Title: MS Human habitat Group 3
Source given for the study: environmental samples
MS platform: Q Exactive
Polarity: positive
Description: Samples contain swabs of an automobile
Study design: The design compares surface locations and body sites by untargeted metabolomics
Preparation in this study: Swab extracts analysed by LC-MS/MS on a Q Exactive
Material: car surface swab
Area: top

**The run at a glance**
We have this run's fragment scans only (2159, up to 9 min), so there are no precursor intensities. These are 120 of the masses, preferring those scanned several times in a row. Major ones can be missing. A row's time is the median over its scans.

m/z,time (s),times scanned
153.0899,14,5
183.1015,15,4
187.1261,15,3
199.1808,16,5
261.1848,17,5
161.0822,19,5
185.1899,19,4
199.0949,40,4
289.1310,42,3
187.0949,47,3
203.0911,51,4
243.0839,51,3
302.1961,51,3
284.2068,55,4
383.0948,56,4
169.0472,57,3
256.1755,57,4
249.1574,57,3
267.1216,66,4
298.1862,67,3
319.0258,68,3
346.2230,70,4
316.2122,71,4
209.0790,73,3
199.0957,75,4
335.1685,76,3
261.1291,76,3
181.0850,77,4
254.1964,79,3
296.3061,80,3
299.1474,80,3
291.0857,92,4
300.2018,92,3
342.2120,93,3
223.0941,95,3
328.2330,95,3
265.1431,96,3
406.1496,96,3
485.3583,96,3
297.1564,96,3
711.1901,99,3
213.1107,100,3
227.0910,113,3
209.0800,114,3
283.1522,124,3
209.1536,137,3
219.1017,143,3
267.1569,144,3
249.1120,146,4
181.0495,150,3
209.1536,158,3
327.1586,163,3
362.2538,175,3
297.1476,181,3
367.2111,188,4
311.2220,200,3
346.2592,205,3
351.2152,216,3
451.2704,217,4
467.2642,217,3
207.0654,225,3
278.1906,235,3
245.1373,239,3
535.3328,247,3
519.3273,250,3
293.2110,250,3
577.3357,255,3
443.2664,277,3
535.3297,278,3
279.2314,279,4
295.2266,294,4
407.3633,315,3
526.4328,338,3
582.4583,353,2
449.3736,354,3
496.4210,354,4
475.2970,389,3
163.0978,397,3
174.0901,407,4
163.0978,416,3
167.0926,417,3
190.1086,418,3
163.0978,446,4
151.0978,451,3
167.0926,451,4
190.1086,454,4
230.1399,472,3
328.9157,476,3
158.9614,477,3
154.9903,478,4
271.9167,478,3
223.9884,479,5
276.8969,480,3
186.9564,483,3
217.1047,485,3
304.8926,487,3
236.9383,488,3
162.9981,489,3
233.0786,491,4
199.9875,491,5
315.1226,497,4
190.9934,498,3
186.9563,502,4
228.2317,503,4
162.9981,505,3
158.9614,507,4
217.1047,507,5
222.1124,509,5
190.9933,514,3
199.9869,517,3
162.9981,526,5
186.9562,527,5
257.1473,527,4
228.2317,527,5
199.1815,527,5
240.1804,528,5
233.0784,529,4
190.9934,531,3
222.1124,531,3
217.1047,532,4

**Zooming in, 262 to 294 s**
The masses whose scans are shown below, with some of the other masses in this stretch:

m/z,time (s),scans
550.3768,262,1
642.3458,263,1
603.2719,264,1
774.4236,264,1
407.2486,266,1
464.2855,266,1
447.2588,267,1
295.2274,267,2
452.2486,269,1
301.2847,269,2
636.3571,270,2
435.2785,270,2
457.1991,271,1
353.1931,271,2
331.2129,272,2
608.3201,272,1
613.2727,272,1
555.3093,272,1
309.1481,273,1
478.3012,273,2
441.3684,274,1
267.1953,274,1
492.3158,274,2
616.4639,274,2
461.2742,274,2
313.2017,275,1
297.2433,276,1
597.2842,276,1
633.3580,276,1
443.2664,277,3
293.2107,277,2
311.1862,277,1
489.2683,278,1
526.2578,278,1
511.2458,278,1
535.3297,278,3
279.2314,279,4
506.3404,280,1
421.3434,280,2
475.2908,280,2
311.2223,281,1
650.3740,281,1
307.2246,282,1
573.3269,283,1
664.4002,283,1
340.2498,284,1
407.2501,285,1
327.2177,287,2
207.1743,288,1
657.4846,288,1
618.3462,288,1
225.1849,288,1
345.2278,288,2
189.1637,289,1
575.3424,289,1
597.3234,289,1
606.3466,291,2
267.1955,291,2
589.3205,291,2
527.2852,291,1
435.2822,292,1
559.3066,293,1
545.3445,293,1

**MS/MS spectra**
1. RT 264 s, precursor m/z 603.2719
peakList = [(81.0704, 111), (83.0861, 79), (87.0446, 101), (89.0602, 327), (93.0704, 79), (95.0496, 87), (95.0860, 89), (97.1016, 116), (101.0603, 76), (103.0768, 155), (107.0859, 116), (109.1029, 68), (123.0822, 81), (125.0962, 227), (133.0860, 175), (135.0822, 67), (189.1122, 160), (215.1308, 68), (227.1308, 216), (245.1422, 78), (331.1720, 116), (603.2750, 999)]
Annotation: Low-mass fragments fit 125.0962 C8H13O+, 107.0859 C8H11+, 101.0603 C5H9O2+, 97.1016 C7H13+, 95.0860 C7H11+, 95.0496 C6H7O+, 93.0704 C7H9+, 89.0602 C4H9O2+, 87.0446 C4H7O2+, 83.0861 C6H11+, 81.0704 C6H9+. Possible markers: 89.0602 (polyethylene glycol unit). No formula scored well. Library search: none.

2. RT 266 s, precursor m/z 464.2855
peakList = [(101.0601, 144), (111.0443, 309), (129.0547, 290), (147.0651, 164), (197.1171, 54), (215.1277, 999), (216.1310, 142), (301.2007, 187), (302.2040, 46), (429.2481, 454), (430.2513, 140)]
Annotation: C22H42NO9+; most likely C22H38O9 as [M+NH4]+. No structure assigned. Estimated probability 0.99. Class: Carboxylic acids and derivatives.
Fragment ions:
  429.2481 C22H37O8+ (H2O + NH3 lost)
  301.2007 C16H29O5+ (C6H13NO4 lost)
  215.1277 C11H19O4+
  197.1171 C11H17O3+
  147.0651 C6H11O4+
  129.0547 C6H9O3+
  111.0443 C6H7O2+
  101.0601 C5H9O2+

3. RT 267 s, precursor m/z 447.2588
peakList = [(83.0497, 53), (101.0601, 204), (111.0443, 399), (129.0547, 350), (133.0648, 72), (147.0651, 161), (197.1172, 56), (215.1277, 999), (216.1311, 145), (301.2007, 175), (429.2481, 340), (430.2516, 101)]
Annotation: Appears at about the same time as scan 2, and together they fit one molecule, C22H38O9, as [M+NH4]+ there and [M+H]+ here. That would make the ion C22H39O9+.
Fragment ions:
  429.2481 C22H37O8+ (H2O lost)
  301.2007 C16H29O5+ (C6H10O4 lost)
  215.1277 C11H19O4+
  197.1172 C11H17O3+
  147.0651 C6H11O4+
  133.0648 C9H9O+
  129.0547 C6H9O3+
  111.0443 C6H7O2+
  101.0601 C5H9O2+
  83.0497 C5H7O+

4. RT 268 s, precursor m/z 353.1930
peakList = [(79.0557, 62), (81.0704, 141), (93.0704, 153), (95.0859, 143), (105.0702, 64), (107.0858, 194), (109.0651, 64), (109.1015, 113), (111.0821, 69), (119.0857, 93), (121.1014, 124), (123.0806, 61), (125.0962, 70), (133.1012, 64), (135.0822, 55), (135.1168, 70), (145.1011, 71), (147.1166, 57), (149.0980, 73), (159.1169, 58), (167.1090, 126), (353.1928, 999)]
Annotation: C17H30NaO6+; most likely C17H30O6 as [M+Na]+. No structure assigned. Another ion of the same compound would help confirm this. Estimated probability 0.91.
Fragment ions:
  353.1928 precursor
  159.1169 C12H15+
  147.1166 C11H15+
  145.1011 C11H13+
  135.1168 C10H15+
  125.0962 C8H13O+
  121.1014 C9H13+
  119.0857 C9H11+
  109.1015 C8H13+
  109.0651 C7H9O+
  107.0858 C8H11+
  105.0702 C8H9+
  95.0859 C7H11+
  93.0704 C7H9+
  81.0704 C6H9+

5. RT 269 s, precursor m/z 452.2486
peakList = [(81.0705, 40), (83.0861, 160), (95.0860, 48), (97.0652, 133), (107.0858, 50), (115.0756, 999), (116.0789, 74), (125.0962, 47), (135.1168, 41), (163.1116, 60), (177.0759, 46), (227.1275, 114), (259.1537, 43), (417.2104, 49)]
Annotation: C20H38NO10+; most likely C20H34O10 as [M+NH4]+. No structure assigned. Estimated probability 0.96.
Fragment ions:
  259.1537 C13H23O5+ (C7H15NO5 lost)
  227.1275 C12H19O4+
  177.0759 C7H13O5+
  163.1116 C11H15O+
  135.1168 C10H15+
  125.0962 C8H13O+
  115.0756 C6H11O2+
  107.0858 C8H11+
  97.0652 C6H9O+
  95.0860 C7H11+
  83.0861 C6H11+
  81.0705 C6H9+

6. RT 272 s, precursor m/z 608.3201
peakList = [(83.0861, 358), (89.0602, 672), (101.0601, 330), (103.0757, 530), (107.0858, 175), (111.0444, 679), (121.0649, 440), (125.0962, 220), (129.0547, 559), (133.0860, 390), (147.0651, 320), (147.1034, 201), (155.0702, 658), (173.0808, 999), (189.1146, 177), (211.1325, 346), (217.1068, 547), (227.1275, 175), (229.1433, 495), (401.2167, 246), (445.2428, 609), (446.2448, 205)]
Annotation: Low-mass fragments fit 155.0702 C8H11O3+, 129.0547 C6H9O3+, 125.0962 C8H13O+, 121.0649 C8H9O+, 111.0444 C6H7O2+, 107.0858 C8H11+, 103.0757 C5H11O2+, 101.0601 C5H9O2+, 89.0602 C4H9O2+, 83.0861 C6H11+. Possible markers: 89.0602 (polyethylene glycol unit). Formula candidates: C28H51NO11P+, score 0.42. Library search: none.

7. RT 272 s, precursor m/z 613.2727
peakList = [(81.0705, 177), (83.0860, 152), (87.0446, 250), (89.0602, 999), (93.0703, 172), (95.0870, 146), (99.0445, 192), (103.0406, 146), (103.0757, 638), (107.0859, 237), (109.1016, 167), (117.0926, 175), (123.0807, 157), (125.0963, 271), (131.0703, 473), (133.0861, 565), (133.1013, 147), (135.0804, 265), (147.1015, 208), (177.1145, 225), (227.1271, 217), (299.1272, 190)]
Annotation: Low-mass fragments fit 147.1015 C7H15O3+, 131.0703 C6H11O3+, 125.0963 C8H13O+, 109.1016 C8H13+, 107.0859 C8H11+, 103.0757 C5H11O2+, 99.0445 C5H7O2+, 93.0703 C7H9+, 89.0602 C4H9O2+, 87.0446 C4H7O2+, 83.0860 C6H11+, 81.0705 C6H9+. Possible markers: 89.0602 (polyethylene glycol unit). No formula scored well. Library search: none.

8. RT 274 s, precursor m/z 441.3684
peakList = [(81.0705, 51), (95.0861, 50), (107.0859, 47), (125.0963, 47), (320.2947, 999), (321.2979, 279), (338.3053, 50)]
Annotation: [M+H]+ of C25H48N2O4; a weak lead is CCCCCCC(O)CC=CCCCCCCCC(=O)NCCC[N+](C)(C)CC(=O)[O-] or something close to it. Estimated probability 0.59.
Fragment ions:
  338.3053 C21H40NO2+ (C4H9NO2 lost)
  320.2947 C21H38NO+ (C4H11NO3 lost)
  125.0963 C8H13O+
  107.0859 C8H11+
  95.0861 C7H11+
  81.0705 C6H9+

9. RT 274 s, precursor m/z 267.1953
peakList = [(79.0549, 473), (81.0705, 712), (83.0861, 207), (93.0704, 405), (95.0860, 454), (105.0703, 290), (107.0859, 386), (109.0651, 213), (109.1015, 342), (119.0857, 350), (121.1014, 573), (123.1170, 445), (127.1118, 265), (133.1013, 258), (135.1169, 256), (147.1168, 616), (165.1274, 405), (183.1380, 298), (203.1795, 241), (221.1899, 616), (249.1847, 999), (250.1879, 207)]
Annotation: Ion formula C16H27O3+; adduct and structure open. Estimated probability 1.00.
Fragment ions:
  249.1847 C16H25O2+ (H2O lost)
  221.1899 C15H25O+ (CH2O2 lost)
  203.1795 C15H23+ (CH2O2 + H2O lost)
  183.1380 C11H19O2+ (C5H8O lost)
  165.1274 C11H17O+ (C5H10O2 lost)
  147.1168 C11H15+ (C5H12O3 lost)
  135.1169 C10H15+ (C6H12O3 lost)
  127.1118 C8H15O+ (C8H12O2 lost)
  123.1170 C9H15+ (C7H12O3 lost)
  121.1014 C9H13+ (C7H14O3 lost)
  119.0857 C9H11+ (C7H16O3 lost)
  109.1015 C8H13+ (C8H14O3 lost)
  109.0651 C7H9O+ (C9H18O2 lost)
  107.0859 C8H11+ (C8H16O3 lost)
  105.0703 C8H9+ (C8H18O3 lost)
  95.0860 C7H11+ (C9H16O3 lost)
  93.0704 C7H9+ (C9H18O3 lost)
  83.0861 C6H11+ (C10H16O3 lost)
  81.0705 C6H9+ (C10H18O3 lost)
  79.0549 C6H7+ (C10H20O3 lost)

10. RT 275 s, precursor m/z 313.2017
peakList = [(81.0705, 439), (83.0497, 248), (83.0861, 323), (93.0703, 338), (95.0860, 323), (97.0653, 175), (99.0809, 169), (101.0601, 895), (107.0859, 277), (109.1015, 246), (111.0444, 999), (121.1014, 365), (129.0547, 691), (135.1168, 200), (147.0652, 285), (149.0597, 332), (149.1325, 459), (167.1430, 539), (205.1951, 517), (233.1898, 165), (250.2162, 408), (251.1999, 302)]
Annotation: Ion formula C17H29O5+; adduct and structure open. Estimated probability 0.99.
Fragment ions:
  233.1898 C16H25O+ (CH4O4 lost)
  205.1951 C15H25+ (C2H4O5 lost)
  167.1430 C11H19O+ (C6H10O4 lost)
  149.1325 C11H17+ (C6H12O5 lost)
  149.0597 C9H9O2+
  147.0652 C6H11O4+ (C11H18O lost)
  135.1168 C10H15+ (C7H14O5 lost)
  129.0547 C6H9O3+ (C11H20O2 lost)
  121.1014 C9H13+ (C8H16O5 lost)
  111.0444 C6H7O2+
  109.1015 C8H13+
  107.0859 C8H11+
  101.0601 C5H9O2+
  99.0809 C6H11O+
  97.0653 C6H9O+
  95.0860 C7H11+
  93.0703 C7H9+
  83.0861 C6H11+
  83.0497 C5H7O+
  81.0705 C6H9+

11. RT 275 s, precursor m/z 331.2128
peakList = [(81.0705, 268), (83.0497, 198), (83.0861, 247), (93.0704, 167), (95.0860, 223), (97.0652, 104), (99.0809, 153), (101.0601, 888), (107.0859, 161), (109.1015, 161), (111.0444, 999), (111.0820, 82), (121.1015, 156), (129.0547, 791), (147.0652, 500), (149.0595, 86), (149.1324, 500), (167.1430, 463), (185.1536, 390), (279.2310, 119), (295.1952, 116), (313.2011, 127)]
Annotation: C17H31O6+; most likely C17H30O6 as [M+H]+. No structure assigned. Estimated probability 0.96.
Fragment ions:
  313.2011 C17H29O5+ (H2O lost)
  185.1536 C11H21O2+ (C6H10O4 lost)
  167.1430 C11H19O+ (C6H12O5 lost)
  149.1324 C11H17+ (C6H14O6 lost)
  149.0595 C9H9O2+
  147.0652 C6H11O4+ (C11H20O2 lost)
  129.0547 C6H9O3+
  121.1015 C9H13+
  111.0444 C6H7O2+
  109.1015 C8H13+
  107.0859 C8H11+
  101.0601 C5H9O2+
  99.0809 C6H11O+
  97.0652 C6H9O+
  95.0860 C7H11+
  93.0704 C7H9+
  83.0861 C6H11+
  83.0497 C5H7O+
  81.0705 C6H9+
Candidates for C17H30O6 [M+H]+, with the chance of each:
  O=C(O)CCCCCCCCCCOC(=O)CCCCC(=O)O (in silico): 8%
  CCCCCCCCC(CC(=O)O)OC(=O)CCCCC(=O)O (in silico): 3%
  none of these: 89%

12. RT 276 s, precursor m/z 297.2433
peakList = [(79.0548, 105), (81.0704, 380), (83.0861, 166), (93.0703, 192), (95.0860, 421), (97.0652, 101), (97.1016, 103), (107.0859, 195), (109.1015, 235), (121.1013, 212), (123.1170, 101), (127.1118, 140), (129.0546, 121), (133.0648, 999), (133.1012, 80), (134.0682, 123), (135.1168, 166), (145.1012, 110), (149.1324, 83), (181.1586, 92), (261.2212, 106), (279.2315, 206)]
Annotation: Tentative composition C18H33O3+. This scan alone may not settle the call. Estimated probability 0.61.
Fragment ions:
  279.2315 C18H31O2+ (H2O lost)
  261.2212 C18H29O+ (2 H2O lost)
  181.1586 C12H21O+ (C6H12O2 lost)
  149.1324 C11H17+ (C7H16O3 lost)
  145.1012 C11H13+
  135.1168 C10H15+ (C8H18O3 lost)
  133.0648 C9H9O+
  129.0546 C6H9O3+ (C12H24 lost)
  127.1118 C8H15O+ (C10H18O2 lost)
  123.1170 C9H15+ (C9H18O3 lost)
  121.1013 C9H13+ (C9H20O3 lost)
  109.1015 C8H13+ (C10H20O3 lost)
  107.0859 C8H11+ (C10H22O3 lost)
  97.1016 C7H13+
  97.0652 C6H9O+
  95.0860 C7H11+
  93.0703 C7H9+
  83.0861 C6H11+
  81.0704 C6H9+
  79.0548 C6H7+

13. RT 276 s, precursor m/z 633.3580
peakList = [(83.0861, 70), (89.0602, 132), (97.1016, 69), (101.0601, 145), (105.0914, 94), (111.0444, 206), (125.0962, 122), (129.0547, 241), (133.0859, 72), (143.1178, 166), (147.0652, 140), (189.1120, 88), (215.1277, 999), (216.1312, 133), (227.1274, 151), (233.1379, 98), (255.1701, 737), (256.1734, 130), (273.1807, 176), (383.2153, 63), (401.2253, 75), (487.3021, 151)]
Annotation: Ion formula C30H53N2O12+; adduct and structure open. Another ion of the same compound would help confirm this. Estimated probability 0.90.
Fragment ions:
  487.3021 C24H43N2O8+ (C6H10O4 lost)
  273.1807 C13H25N2O4+
  255.1701 C13H23N2O3+
  233.1379 C11H21O5+
  227.1274 C12H19O4+
  215.1277 C11H19O4+
  189.1120 C9H17O4+
  147.0652 C6H11O4+
  143.1178 C7H15N2O+
  129.0547 C6H9O3+
  125.0962 C8H13O+
  111.0444 C6H7O2+
  105.0914 C5H13O2+
  101.0601 C5H9O2+
  97.1016 C7H13+
  89.0602 C4H9O2+
  83.0861 C6H11+

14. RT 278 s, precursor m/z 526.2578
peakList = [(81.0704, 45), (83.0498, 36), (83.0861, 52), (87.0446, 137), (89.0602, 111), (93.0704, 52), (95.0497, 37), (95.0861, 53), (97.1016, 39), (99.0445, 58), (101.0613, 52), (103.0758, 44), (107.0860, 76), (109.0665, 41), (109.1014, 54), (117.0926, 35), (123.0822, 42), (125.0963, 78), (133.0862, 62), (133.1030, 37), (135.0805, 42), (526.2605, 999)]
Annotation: Low-mass fragments fit 125.0963 C8H13O+, 109.1014 C8H13+, 107.0860 C8H11+, 103.0758 C5H11O2+, 99.0445 C5H7O2+, 97.1016 C7H13+, 95.0861 C7H11+, 95.0497 C6H7O+, 93.0704 C7H9+, 89.0602 C4H9O2+, 87.0446 C4H7O2+, 83.0861 C6H11+, 83.0498 C5H7O+, 81.0704 C6H9+. Possible markers: 89.0602 (polyethylene glycol unit). No formula scored well. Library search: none.

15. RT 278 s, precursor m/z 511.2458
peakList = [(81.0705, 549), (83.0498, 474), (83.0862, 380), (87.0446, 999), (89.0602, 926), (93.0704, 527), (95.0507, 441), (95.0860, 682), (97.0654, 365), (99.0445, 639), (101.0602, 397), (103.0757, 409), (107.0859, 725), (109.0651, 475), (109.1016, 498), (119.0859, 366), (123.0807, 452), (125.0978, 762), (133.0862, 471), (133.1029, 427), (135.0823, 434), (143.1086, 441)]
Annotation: Low-mass fragments fit 119.0859 C9H11+, 109.1016 C8H13+, 109.0651 C7H9O+, 107.0859 C8H11+, 103.0757 C5H11O2+, 101.0602 C5H9O2+, 99.0445 C5H7O2+, 97.0654 C6H9O+, 95.0860 C7H11+, 93.0704 C7H9+, 89.0602 C4H9O2+, 87.0446 C4H7O2+, 83.0862 C6H11+, 83.0498 C5H7O+, 81.0705 C6H9+. Possible markers: 89.0602 (polyethylene glycol unit). No formula scored well. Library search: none.

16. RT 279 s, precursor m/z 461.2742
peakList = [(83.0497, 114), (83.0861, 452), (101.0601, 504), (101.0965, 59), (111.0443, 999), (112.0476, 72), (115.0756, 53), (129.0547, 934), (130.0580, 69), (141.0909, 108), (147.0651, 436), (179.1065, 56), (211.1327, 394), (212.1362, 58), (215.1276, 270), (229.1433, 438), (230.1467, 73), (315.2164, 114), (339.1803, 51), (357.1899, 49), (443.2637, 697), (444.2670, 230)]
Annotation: C23H41O9+; most likely C23H40O9 as [M+H]+. No structure assigned. Estimated probability 0.86.
Fragment ions:
  443.2637 C23H39O8+ (H2O lost)
  315.2164 C17H31O5+ (C6H10O4 lost)
  229.1433 C12H21O4+
  215.1276 C11H19O4+
  211.1327 C12H19O3+
  179.1065 C11H15O2+
  147.0651 C6H11O4+
  141.0909 C8H13O2+
  129.0547 C6H9O3+
  115.0756 C6H11O2+
  111.0443 C6H7O2+
  101.0965 C6H13O+
  101.0601 C5H9O2+
  83.0861 C6H11+
  83.0497 C5H7O+

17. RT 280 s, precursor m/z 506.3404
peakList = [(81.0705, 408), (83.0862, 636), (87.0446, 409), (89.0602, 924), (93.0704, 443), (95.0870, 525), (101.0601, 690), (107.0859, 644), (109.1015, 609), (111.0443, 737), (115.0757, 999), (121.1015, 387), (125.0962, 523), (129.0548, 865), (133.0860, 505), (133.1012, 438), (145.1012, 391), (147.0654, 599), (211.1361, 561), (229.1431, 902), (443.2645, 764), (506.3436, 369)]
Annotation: Low-mass fragments fit 147.0654 C6H11O4+, 145.1012 C11H13+, 129.0548 C6H9O3+, 125.0962 C8H13O+, 121.1015 C9H13+, 115.0757 C6H11O2+, 111.0443 C6H7O2+, 109.1015 C8H13+, 107.0859 C8H11+, 101.0601 C5H9O2+, 93.0704 C7H9+, 89.0602 C4H9O2+, 87.0446 C4H7O2+, 83.0862 C6H11+, 81.0705 C6H9+. Possible markers: 89.0602 (polyethylene glycol unit). No formula scored well. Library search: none.

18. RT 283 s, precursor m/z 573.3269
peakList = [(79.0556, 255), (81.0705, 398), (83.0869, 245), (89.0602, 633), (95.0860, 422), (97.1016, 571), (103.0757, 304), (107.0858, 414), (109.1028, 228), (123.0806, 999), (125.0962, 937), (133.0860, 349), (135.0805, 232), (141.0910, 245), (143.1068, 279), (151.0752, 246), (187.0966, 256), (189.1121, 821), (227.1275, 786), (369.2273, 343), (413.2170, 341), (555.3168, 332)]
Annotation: Formula only (level 4): ion C29H49O11+; adduct uncertain.
Fragment ions:
  555.3168 C29H47O10+ (H2O lost)
  413.2170 C21H33O8+ (C8H16O3 lost)
  369.2273 C20H33O6+
  227.1275 C12H19O4+
  189.1121 C9H17O4+
  187.0966 C9H15O4+
  151.0752 C9H11O2+
  143.1068 C8H15O2+
  141.0910 C8H13O2+
  125.0962 C8H13O+
  107.0858 C8H11+
  103.0757 C5H11O2+
  97.1016 C7H13+
  95.0860 C7H11+
  89.0602 C4H9O2+
  81.0705 C6H9+

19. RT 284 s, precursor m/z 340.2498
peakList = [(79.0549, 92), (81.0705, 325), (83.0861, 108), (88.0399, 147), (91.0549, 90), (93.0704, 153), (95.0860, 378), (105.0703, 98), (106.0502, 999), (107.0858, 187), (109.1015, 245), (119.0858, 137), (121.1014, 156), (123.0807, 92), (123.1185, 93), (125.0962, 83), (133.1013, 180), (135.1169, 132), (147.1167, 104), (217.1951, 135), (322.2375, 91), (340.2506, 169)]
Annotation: C19H34NO4+; most likely C19H33NO4 as [M+H]+. No structure assigned. Estimated probability 0.78. Class: Carboxylic acids and derivatives.
Fragment ions:
  340.2506 precursor
  322.2375 C19H32NO3+ (H2O lost)
  217.1951 C16H25+ (C3H9NO4 lost)
  147.1167 C11H15+ (C8H19NO4 lost)
  135.1169 C10H15+
  125.0962 C8H13O+
  121.1014 C9H13+
  119.0858 C9H11+
  109.1015 C8H13+
  107.0858 C8H11+
  106.0502 C3H8NO3+
  105.0703 C8H9+
  95.0860 C7H11+
  93.0704 C7H9+
  91.0549 C7H7+
  88.0399 C3H6NO2+
  83.0861 C6H11+
  81.0705 C6H9+
  79.0549 C6H7+

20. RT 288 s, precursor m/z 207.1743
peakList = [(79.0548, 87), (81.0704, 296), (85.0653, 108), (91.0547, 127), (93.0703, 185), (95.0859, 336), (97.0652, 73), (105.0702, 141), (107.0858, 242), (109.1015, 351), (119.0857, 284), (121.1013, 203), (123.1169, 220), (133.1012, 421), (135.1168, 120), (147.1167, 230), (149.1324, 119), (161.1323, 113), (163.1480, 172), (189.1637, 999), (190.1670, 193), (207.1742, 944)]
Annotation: Ion formula C14H23O+; adduct and structure open. Estimated probability 1.00.
Fragment ions:
  207.1742 precursor
  189.1637 C14H21+ (H2O lost)
  163.1480 C12H19+ (C2H4O lost)
  161.1323 C12H17+ (C2H6O lost)
  149.1324 C11H17+ (C3H6O lost)
  147.1167 C11H15+ (C3H8O lost)
  135.1168 C10H15+ (C4H8O lost)
  123.1169 C9H15+ (C5H8O lost)
  121.1013 C9H13+ (C5H10O lost)
  119.0857 C9H11+ (C5H12O lost)
  109.1015 C8H13+ (C6H10O lost)
  107.0858 C8H11+ (C6H12O lost)
  105.0702 C8H9+ (C6H14O lost)
  97.0652 C6H9O+ (C8H14 lost)
  95.0859 C7H11+ (C7H12O lost)
  93.0703 C7H9+ (C7H14O lost)
  91.0547 C7H7+ (C7H16O lost)
  85.0653 C5H9O+ (C9H14 lost)
  81.0704 C6H9+ (C8H14O lost)
  79.0548 C6H7+ (C8H16O lost)

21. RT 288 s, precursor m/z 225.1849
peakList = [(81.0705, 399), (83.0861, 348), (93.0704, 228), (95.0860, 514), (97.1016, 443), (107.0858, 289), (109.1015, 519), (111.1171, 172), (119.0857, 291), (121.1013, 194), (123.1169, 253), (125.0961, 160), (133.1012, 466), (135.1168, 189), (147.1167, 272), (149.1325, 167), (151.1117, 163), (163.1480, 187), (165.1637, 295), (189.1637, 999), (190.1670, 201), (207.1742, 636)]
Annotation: Ion formula C14H25O2+; adduct and structure open. Estimated probability 1.00.
Fragment ions:
  207.1742 C14H23O+ (H2O lost)
  189.1637 C14H21+ (2 H2O lost)
  165.1637 C12H21+ (C2H4O2 lost)
  163.1480 C12H19+ (C2H6O2 lost)
  151.1117 C10H15O+ (C4H10O lost)
  149.1325 C11H17+ (C3H8O2 lost)
  147.1167 C11H15+
  135.1168 C10H15+ (C4H10O2 lost)
  125.0961 C8H13O+ (C6H12O lost)
  123.1169 C9H15+ (C5H10O2 lost)
  121.1013 C9H13+ (C5H12O2 lost)
  119.0857 C9H11+
  111.1171 C8H15+ (C6H10O2 lost)
  109.1015 C8H13+ (C6H12O2 lost)
  107.0858 C8H11+ (C6H14O2 lost)
  97.1016 C7H13+ (C7H12O2 lost)
  95.0860 C7H11+ (C7H14O2 lost)
  93.0704 C7H9+ (C7H16O2 lost)
  83.0861 C6H11+ (C8H14O2 lost)
  81.0705 C6H9+ (C8H16O2 lost)

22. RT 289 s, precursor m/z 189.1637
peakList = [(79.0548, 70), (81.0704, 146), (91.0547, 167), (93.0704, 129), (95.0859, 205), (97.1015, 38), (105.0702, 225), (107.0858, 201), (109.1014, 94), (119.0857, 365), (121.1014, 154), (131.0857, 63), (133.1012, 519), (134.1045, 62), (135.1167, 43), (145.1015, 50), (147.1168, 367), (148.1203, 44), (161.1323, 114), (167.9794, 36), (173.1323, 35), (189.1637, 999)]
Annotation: Ion formula C14H21+; adduct and structure open. Possibly formed in the source. Estimated probability 1.00.
Fragment ions:
  189.1637 precursor
  173.1323 C13H17+ (CH4 lost)
  161.1323 C12H17+ (C2H4 lost)
  147.1168 C11H15+ (C3H6 lost)
  145.1015 C11H13+ (C3H8 lost)
  135.1167 C10H15+ (C4H6 lost)
  131.0857 C10H11+ (C4H10 lost)
  121.1014 C9H13+ (C5H8 lost)
  119.0857 C9H11+ (C5H10 lost)
  109.1014 C8H13+ (C6H8 lost)
  107.0858 C8H11+ (C6H10 lost)
  105.0702 C8H9+ (C6H12 lost)
  97.1015 C7H13+ (C7H8 lost)
  95.0859 C7H11+ (C7H10 lost)
  93.0704 C7H9+ (C7H12 lost)
  91.0547 C7H7+ (C7H14 lost)
  81.0704 C6H9+ (C8H12 lost)
  79.0548 C6H7+ (C8H14 lost)

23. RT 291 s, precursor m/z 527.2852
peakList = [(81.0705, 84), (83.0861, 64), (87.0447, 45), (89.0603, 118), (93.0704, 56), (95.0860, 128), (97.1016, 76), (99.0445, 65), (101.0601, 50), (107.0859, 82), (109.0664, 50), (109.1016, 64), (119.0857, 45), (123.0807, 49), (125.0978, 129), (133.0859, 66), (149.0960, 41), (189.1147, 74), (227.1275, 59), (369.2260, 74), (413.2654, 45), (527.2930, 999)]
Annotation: Low-mass fragments fit 149.0960 C10H13O+, 119.0857 C9H11+, 109.1016 C8H13+, 107.0859 C8H11+, 101.0601 C5H9O2+, 99.0445 C5H7O2+, 97.1016 C7H13+, 95.0860 C7H11+, 93.0704 C7H9+, 89.0603 C4H9O2+, 87.0447 C4H7O2+, 83.0861 C6H11+, 81.0705 C6H9+. Possible markers: 89.0603 (polyethylene glycol unit). No formula scored well. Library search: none.

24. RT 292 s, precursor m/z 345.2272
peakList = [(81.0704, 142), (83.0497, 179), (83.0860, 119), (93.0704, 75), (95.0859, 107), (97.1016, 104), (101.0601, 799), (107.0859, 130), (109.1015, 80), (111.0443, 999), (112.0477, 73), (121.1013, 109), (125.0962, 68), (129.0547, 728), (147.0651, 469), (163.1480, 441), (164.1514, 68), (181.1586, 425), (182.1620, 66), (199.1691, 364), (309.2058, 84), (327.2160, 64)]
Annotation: C18H33O6+; most likely C18H32O6 as [M+H]+. No structure assigned. Estimated probability 0.99.
Fragment ions:
  327.2160 C18H31O5+ (H2O lost)
  309.2058 C18H29O4+ (2 H2O lost)
  199.1691 C12H23O2+ (C6H10O4 lost)
  181.1586 C12H21O+ (C6H12O5 lost)
  163.1480 C12H19+ (C6H14O6 lost)
  147.0651 C6H11O4+ (C12H22O2 lost)
  129.0547 C6H9O3+
  125.0962 C8H13O+
  121.1013 C9H13+
  111.0443 C6H7O2+
  109.1015 C8H13+
  107.0859 C8H11+
  101.0601 C5H9O2+
  97.1016 C7H13+
  95.0859 C7H11+
  93.0704 C7H9+
  83.0860 C6H11+
  83.0497 C5H7O+
  81.0704 C6H9+
Candidates for C18H32O6 [M+H]+, with the chance of each:
  O=C(O)CCCCCCCCCCCOC(=O)CCCCC(=O)O (in silico): 12%
  none of these: 88%

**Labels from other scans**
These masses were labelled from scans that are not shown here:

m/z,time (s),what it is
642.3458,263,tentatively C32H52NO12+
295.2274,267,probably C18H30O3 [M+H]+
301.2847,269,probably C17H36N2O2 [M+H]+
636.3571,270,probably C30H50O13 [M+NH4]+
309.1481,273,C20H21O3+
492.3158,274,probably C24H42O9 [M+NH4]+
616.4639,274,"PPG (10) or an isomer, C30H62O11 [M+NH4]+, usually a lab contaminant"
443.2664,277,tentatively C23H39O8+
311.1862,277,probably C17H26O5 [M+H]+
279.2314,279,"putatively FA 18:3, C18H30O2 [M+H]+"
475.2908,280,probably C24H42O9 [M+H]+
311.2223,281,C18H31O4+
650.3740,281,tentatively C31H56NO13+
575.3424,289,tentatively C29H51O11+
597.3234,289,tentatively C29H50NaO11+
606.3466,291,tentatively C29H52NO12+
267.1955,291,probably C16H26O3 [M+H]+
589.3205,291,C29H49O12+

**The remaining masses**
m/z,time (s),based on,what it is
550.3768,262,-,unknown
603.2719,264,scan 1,unknown
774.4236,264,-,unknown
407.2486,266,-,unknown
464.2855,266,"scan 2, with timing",probably [M+NH4]+ of the molecule that gives 447.2588 (C22H38O9)
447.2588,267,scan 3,probably C22H38O9 [M+H]+
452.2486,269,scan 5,probably C20H34O10 [M+NH4]+
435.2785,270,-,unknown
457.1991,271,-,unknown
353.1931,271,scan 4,probably C17H30O6 [M+Na]+
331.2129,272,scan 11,probably C17H30O6 [M+H]+
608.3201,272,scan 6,unknown
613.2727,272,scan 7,unknown
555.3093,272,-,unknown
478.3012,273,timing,probably [M+NH4]+ of the molecule that gives 461.2742 (C23H40O9)
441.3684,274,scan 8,"tentatively CCCCCCC(O)CC=CCCCCCCCC(=O)NCCC[N+](C)(C)CC(=O)[O-] or an isomer, C25H48N2O4 [M+H]+"
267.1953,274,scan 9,C16H27O3+
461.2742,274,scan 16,probably C23H40O9 [M+H]+
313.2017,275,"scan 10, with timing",probably [M+H-H2O]+ of the molecule that gives 331.2129 (C17H30O6)
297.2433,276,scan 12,tentatively C18H33O3+
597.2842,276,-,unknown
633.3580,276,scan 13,probably C30H53N2O12+
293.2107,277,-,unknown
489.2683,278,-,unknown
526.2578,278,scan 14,unknown
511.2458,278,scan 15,unknown
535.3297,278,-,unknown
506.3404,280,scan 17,unknown
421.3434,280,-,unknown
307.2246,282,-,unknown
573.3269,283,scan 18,C29H49O11+
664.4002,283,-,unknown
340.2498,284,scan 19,probably C19H33NO4 [M+H]+
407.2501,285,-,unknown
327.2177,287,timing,probably [M+H-H2O]+ of the molecule that gives 345.2278 (C18H32O6)
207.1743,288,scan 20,C14H23O+
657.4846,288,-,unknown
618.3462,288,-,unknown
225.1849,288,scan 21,C14H25O2+
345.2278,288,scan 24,probably C18H32O6 [M+H]+
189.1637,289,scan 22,C14H21+
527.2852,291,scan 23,unknown
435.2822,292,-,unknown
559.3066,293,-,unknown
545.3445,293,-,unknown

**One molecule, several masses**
- At 267 s, 2 masses probably come from one molecule, C22H38O9: 447.2588 [M+H]+ and 464.2855 [M+NH4]+.
- At 272 s, 2 masses probably come from one molecule, C17H30O6: 331.2129 [M+H]+ and 313.2017 [M+H-H2O]+.
- At 274 s, 2 masses probably come from one molecule, C23H40O9: 461.2742 [M+H]+ and 478.3012 [M+NH4]+.
- At 288 s, 2 masses probably come from one molecule, C18H32O6: 345.2278 [M+H]+ and 327.2177 [M+H-H2O]+.